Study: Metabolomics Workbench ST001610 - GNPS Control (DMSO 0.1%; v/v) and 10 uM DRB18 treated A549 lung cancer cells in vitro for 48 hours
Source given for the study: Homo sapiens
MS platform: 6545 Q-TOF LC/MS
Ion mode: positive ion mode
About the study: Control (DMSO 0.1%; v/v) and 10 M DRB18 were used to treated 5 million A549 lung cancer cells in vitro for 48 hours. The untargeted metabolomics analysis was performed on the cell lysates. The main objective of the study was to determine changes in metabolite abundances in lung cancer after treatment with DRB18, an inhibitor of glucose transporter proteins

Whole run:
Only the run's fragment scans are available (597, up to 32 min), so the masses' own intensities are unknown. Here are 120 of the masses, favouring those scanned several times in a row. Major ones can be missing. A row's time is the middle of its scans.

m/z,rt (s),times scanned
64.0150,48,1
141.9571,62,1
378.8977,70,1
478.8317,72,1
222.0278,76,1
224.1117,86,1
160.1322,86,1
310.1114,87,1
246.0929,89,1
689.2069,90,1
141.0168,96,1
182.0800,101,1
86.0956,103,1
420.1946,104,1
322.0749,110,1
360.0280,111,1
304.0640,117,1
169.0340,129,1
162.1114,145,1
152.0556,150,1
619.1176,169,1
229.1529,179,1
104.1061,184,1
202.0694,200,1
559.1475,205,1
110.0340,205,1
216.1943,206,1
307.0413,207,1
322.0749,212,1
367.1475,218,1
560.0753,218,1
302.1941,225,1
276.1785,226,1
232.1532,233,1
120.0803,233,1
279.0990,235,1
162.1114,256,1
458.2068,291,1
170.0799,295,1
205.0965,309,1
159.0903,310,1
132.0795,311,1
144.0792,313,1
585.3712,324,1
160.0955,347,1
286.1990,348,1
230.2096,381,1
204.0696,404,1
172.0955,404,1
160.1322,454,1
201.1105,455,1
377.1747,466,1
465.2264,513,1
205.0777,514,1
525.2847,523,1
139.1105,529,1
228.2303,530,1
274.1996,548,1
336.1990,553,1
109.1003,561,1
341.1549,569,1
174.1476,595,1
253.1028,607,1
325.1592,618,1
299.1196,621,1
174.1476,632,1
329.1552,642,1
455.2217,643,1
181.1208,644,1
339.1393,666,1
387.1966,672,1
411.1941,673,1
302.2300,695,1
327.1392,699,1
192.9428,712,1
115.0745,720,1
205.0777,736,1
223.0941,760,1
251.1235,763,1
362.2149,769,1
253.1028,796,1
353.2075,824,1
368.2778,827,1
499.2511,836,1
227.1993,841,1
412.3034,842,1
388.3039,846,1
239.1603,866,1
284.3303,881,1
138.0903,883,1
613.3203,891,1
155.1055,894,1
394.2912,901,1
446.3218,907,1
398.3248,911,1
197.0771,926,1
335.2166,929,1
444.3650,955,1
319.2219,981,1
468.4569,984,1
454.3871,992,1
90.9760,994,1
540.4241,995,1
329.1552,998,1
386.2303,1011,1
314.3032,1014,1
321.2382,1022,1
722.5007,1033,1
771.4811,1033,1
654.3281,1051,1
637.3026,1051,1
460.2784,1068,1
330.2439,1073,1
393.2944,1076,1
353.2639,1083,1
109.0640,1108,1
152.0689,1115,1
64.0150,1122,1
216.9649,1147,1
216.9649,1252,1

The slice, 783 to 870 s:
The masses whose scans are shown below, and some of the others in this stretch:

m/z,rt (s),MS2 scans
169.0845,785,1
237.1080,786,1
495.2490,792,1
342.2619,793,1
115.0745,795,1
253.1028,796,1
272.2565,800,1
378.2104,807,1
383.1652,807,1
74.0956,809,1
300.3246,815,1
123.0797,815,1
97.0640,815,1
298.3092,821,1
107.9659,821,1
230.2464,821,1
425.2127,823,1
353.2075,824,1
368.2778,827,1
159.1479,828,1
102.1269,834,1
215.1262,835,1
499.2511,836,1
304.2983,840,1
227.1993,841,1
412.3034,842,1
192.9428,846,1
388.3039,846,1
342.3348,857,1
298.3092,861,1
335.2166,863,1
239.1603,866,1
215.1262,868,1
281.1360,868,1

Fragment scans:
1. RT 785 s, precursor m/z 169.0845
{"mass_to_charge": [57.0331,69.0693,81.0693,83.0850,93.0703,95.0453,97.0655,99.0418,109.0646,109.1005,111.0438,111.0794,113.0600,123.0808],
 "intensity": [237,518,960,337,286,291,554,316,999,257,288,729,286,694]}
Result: Composition C9H13O3+; not identified further. (p = 1.00).
Annotated peaks:
- 123.0808: C8H11O+ (CH2O2 lost)
- 113.0600: C6H9O2+ (C3H4O lost)
- 111.0794: C7H11O+ (C2H2O2 lost)
- 111.0438: C6H7O2+ (C3H6O lost)
- 109.0646: C7H9O+ (C2H4O2 lost)
- 97.0655: C6H9O+ (C3H4O2 lost)
- 93.0703: C7H9+ (C2H4O3 lost)
- 83.0850: C6H11+ (C3H2O3 lost)
- 81.0693: C6H9+ (C3H4O3 lost)
- 69.0693: C5H9+
- 57.0331: C3H5O+

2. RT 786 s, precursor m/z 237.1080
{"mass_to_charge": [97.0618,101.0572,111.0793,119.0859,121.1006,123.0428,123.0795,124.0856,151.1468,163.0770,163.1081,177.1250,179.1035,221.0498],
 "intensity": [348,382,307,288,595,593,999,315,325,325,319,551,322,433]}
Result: Precursor loses C2H2O3 to 163.1081. Fragments with one fitting formula: 121.1006 C9H13+, 119.0859 C9H11+.

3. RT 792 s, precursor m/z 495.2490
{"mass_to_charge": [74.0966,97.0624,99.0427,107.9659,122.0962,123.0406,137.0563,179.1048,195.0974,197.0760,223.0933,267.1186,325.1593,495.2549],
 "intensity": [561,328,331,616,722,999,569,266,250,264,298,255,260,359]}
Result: Fragments with one fitting formula: 122.0962 C8H12N+, 74.0966 C4H12N+.

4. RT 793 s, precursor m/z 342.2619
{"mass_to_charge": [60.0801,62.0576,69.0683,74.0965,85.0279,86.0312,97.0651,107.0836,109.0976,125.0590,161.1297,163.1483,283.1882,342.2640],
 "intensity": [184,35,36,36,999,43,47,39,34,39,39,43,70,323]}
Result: Lipid: CAR 12:1 (C19H35NO4, [M+H]+).
Annotated peaks:
- 342.2640: precursor
- 283.1882: C16H27O4+ (C3H9N lost)
- 163.1483: C12H19+
- 97.0651: C6H9O+
- 85.0279: C4H5O2+
- 60.0801: C3H10N+

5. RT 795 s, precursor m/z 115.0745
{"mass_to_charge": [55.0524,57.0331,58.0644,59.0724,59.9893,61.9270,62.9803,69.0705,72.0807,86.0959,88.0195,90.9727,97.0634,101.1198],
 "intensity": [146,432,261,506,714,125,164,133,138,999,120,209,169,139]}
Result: Precursor loses H2O to 97.0634, CH2O2 to 69.0705. Fragments with one fitting formula: 69.0705 C5H9+, 58.0644 C3H8N+, 57.0331 C3H5O+.

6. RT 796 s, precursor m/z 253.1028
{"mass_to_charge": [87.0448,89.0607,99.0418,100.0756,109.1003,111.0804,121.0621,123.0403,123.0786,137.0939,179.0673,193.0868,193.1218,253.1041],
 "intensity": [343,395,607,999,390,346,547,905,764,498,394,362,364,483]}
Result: Ion formula probably C11H18NaO5+. This spectrum alone may not be enough to confirm it. (p = 0.71).
Annotated peaks:
- 253.1041: precursor
- 179.0673: C8H12NaO3+ (C3H6O2 lost)
- 137.0939: C7H14NaO+
- 123.0786: C6H12NaO+
- 123.0403: C5H8NaO2+
- 121.0621: C6H10NaO+
- 111.0804: C7H11O+
- 109.1003: C8H13+
- 99.0418: C3H8NaO2+
- 87.0448: C4H7O2+

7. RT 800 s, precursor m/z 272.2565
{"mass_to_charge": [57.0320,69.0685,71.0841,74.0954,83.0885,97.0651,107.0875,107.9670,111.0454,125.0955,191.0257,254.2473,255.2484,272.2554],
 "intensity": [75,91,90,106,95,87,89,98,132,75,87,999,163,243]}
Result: Composition C16H34NO2+; not identified further. (p = 0.98).
Annotated peaks:
- 272.2554: precursor
- 254.2473: C16H32NO+ (H2O lost)
- 125.0955: C8H13O+
- 97.0651: C6H9O+
- 74.0954: C4H12N+

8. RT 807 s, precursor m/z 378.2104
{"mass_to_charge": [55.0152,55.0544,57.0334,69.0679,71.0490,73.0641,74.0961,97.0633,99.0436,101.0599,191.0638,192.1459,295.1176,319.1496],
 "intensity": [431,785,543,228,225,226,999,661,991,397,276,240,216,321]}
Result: Ion formula probably C17H32NO8+. (p = 0.59).
Annotated peaks:
- 101.0599: C5H9O2+
- 99.0436: C5H7O2+
- 97.0633: C6H9O+
- 73.0641: C4H9O+
- 71.0490: C4H7O+
- 57.0334: C3H5O+
- 55.0544: C4H7+

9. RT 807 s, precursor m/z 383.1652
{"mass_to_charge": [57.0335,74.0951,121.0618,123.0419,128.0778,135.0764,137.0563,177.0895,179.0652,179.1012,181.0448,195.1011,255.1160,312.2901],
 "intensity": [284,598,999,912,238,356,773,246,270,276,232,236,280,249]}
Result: Fragments with one fitting formula: 74.0951 C4H12N+, 57.0335 C3H5O+.

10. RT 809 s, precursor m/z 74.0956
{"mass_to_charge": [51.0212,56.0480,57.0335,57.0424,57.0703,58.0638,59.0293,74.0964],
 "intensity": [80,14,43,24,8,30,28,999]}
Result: Ion C4H12N+, likely [M+H]+ of C4H11N; structure open.

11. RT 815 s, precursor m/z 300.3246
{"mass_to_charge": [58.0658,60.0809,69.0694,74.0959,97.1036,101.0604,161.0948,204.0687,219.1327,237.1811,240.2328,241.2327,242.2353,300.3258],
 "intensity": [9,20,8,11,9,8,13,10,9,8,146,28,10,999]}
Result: Fragments with one fitting formula: 74.0959 C4H12N+, 69.0694 C5H9+, 60.0809 C3H10N+, 58.0658 C3H8N+.

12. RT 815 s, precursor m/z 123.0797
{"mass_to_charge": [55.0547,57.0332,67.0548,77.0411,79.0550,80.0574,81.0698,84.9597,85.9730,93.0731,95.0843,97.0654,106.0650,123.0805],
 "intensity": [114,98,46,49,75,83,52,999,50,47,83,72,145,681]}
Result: Ion formula probably C8H11O+.

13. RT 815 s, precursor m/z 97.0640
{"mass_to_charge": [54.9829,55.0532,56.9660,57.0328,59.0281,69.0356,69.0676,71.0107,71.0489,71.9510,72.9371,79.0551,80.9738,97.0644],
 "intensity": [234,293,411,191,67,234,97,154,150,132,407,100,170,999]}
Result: Ion formula probably C6H9O+. Much of the strong signal is not assigned to this ion.

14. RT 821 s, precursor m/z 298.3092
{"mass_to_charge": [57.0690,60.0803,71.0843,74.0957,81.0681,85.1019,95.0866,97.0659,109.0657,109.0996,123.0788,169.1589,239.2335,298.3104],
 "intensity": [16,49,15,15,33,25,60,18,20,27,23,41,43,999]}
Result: Ion formula probably C19H40NO+. This spectrum alone may not be enough to confirm it.

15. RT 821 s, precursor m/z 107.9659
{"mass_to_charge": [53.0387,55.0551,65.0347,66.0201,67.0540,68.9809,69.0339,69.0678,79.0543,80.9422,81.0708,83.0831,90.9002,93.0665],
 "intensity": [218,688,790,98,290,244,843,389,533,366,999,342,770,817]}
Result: No annotation.

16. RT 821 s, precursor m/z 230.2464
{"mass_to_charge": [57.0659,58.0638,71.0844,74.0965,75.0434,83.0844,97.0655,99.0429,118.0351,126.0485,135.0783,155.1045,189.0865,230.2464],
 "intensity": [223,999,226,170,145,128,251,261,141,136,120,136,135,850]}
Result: Ion C14H32NO+, likely [M+H]+ of C14H31NO; structure open.

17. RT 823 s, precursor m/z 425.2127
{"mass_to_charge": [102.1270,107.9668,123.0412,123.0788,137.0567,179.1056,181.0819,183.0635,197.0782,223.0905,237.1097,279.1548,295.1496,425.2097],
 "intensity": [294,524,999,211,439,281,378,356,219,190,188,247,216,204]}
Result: Precursor loses C6H10O4 to 279.1548. Fragments with one fitting formula: 102.1270 C6H16N+.

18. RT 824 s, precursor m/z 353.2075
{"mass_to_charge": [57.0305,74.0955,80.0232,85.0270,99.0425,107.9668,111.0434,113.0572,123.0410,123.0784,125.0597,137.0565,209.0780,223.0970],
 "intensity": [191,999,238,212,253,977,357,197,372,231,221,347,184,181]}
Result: Fragments with one fitting formula: 125.0597 C7H9O2+, 80.0232 C3H2N3+, 74.0955 C4H12N+.

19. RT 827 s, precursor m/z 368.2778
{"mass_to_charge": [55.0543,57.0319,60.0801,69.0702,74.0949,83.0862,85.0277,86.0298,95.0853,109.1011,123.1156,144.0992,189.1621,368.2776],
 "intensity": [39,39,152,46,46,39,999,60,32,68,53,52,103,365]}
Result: Composition C21H38NO4+; not identified further. (p = 1.00). Likely class: Fatty Acyls.
Annotated peaks:
- 368.2776: precursor
- 189.1621: C14H21+
- 123.1156: C9H15+
- 109.1011: C8H13+
- 85.0277: C4H5O2+
- 69.0702: C5H9+
- 60.0801: C3H10N+

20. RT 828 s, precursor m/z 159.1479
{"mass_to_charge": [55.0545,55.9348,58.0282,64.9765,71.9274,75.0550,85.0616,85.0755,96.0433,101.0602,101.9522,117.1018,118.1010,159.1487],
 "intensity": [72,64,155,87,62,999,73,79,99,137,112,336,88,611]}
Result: Ion C8H19N2O+, likely [M+H]+ of C8H18N2O; structure open. (p = 0.90).
Annotated peaks:
- 159.1487: precursor
- 117.1018: C5H13N2O+ (C3H6 lost)
- 85.0755: C4H9N2+ (C4H10O lost)
- 75.0550: C2H7N2O+ (C6H12 lost)
- 58.0282: C2H4NO+
- 55.0545: C4H7+
Chance of each structure for C8H18N2O [M+H]+:
- methyl N,N'-di(propan-2-yl)carbamimidate, COC(=NC(C)C)NC(C)C (33%)
- something else (67%)

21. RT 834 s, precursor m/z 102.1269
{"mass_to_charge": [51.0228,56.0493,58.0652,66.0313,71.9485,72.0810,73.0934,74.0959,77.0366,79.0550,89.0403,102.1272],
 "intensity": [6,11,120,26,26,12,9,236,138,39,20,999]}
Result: Ion C6H16N+, likely [M+H]+ of C6H15N; structure open. (p = 0.88).
Annotated peaks:
- 102.1272: precursor
- 74.0959: C4H12N+ (C2H4 lost)
- 72.0810: C4H10N+ (C2H6 lost)
- 58.0652: C3H8N+ (C3H8 lost)
Chance of each structure for C6H15N [M+H]+:
- Triethylamine, CCN(CC)CC (11%)
- hexylamine, CCCCCCN (11%)
- 1,3-Dimethylbutylamine, CC(C)CC(C)N (5%)
- butan-2-yl-methanidyl-methylazanium, [CH2-][NH+](C)C(C)CC (4%)
- something else (69%)

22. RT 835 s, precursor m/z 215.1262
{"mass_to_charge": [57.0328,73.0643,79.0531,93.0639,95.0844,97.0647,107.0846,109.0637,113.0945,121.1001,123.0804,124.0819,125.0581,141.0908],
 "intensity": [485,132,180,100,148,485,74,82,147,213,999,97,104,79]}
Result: Ion formula probably C11H19O4+. This spectrum alone may not be enough to confirm it. (p = 0.84).
Annotated peaks:
- 141.0908: C8H13O2+ (C3H6O2 lost)
- 123.0804: C8H11O+ (C3H8O3 lost)
- 121.1001: C9H13+ (C2H6O4 lost)
- 109.0637: C7H9O+
- 107.0846: C8H11+
- 97.0647: C6H9O+
- 95.0844: C7H11+
- 79.0531: C6H7+
- 73.0643: C4H9O+
- 57.0328: C3H5O+

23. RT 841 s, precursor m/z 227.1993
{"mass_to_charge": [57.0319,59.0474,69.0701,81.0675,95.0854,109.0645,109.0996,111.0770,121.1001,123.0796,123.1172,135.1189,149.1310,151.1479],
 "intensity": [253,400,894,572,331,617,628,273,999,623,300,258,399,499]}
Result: Ion C14H27O2+, likely [M+H]+ of C14H26O2; structure open. Much of the strong signal is not assigned to this ion.

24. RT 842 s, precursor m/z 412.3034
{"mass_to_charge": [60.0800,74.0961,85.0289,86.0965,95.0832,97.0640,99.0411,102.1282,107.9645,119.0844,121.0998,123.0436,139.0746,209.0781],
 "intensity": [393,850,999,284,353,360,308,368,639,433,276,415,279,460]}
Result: Lipid: CAR 16:2;O (C23H41NO5, [M+H]+).
Annotated peaks:
- 139.0746: C8H11O2+
- 123.0436: C7H7O2+
- 121.0998: C9H13+
- 119.0844: C9H11+
- 102.1282: C6H16N+
- 97.0640: C6H9O+
- 86.0965: C5H12N+
- 85.0289: C4H5O2+
- 74.0961: C4H12N+
- 60.0800: C3H10N+

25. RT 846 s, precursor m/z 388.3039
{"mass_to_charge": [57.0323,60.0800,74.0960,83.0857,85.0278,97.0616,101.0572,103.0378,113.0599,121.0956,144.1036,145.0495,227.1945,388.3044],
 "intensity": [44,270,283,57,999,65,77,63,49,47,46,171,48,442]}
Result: [M+H]+ of CAR 14:0;O, C21H41NO5 (rule-based lipid annotation).
Annotated peaks:
- 388.3044: precursor
- 145.0495: C6H9O4+
- 113.0599: C6H9O2+
- 103.0378: C4H7O3+
- 85.0278: C4H5O2+
- 83.0857: C6H11+
- 74.0960: C4H12N+
- 60.0800: C3H10N+
- 57.0323: C3H5O+

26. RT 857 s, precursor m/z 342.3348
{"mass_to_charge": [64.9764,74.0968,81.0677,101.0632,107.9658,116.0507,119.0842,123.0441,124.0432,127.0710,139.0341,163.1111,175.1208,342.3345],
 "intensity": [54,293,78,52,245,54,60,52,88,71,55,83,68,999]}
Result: Ion formula probably C21H44NO2+.

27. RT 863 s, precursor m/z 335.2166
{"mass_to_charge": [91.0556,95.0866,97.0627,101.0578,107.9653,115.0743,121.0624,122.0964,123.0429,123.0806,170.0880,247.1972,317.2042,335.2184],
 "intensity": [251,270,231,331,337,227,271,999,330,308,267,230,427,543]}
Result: Fragments with one fitting formula: 123.0806 C8H11O+, 122.0964 C8H12N+.

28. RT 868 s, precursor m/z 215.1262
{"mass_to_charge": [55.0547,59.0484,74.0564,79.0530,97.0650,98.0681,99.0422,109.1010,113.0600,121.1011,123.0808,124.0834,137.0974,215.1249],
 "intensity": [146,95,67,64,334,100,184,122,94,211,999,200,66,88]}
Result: Ion C11H19O4+, likely [M+H]+ of C11H18O4; structure open. (p = 0.86).
Annotated peaks:
- 215.1249: precursor
- 123.0808: C8H11O+ (C3H8O3 lost)
- 121.1011: C9H13+ (C2H6O4 lost)
- 113.0600: C6H9O2+
- 109.1010: C8H13+
- 97.0650: C6H9O+
- 79.0530: C6H7+
- 59.0484: C3H7O+
- 55.0547: C4H7+

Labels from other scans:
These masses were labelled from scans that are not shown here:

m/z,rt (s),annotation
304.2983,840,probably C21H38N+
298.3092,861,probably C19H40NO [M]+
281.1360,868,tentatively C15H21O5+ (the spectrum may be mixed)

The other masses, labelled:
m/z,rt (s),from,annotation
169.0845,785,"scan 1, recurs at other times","C9H13O3+ (perhaps background, or a peak's tail)"
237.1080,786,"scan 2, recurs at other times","unlabelled (perhaps background, or a peak's tail)"
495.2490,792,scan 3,unlabelled
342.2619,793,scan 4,"CAR 12:1, C19H35NO4 [M+H]+"
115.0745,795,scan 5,unlabelled
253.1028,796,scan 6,tentatively C11H18NaO5+
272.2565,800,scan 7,C16H34NO2+
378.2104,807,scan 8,tentatively C17H32NO8+
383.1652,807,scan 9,unlabelled
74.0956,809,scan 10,probably C4H11N [M+H]+
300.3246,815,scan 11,unlabelled
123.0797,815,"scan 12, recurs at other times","tentatively C8H11O+ (perhaps background, or a peak's tail)"
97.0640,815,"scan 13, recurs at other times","tentatively C6H9O+ (the spectrum may be mixed) (perhaps background, or a peak's tail)"
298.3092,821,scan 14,tentatively C19H40NO+
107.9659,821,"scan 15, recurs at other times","unlabelled (perhaps background, or a peak's tail)"
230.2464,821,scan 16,probably C14H31NO [M+H]+
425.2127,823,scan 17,unlabelled
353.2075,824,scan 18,unlabelled
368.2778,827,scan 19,C21H38NO4+
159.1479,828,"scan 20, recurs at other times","probably C8H18N2O [M+H]+ (perhaps background, or a peak's tail)"
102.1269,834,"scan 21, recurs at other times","probably C6H15N [M+H]+ (perhaps background, or a peak's tail)"
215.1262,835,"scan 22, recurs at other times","tentatively C11H19O4+ (perhaps background, or a peak's tail)"
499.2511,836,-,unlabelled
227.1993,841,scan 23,probably C14H26O2 [M+H]+ (the spectrum may be mixed)
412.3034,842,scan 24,"CAR 16:2;O, C23H41NO5 [M+H]+"
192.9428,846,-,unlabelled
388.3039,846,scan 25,"CAR 14:0;O, C21H41NO5 [M+H]+"
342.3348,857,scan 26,tentatively C21H44NO2+
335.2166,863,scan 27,unlabelled
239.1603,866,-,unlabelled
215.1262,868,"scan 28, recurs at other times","probably C11H18O4 [M+H]+ (perhaps background, or a peak's tail)"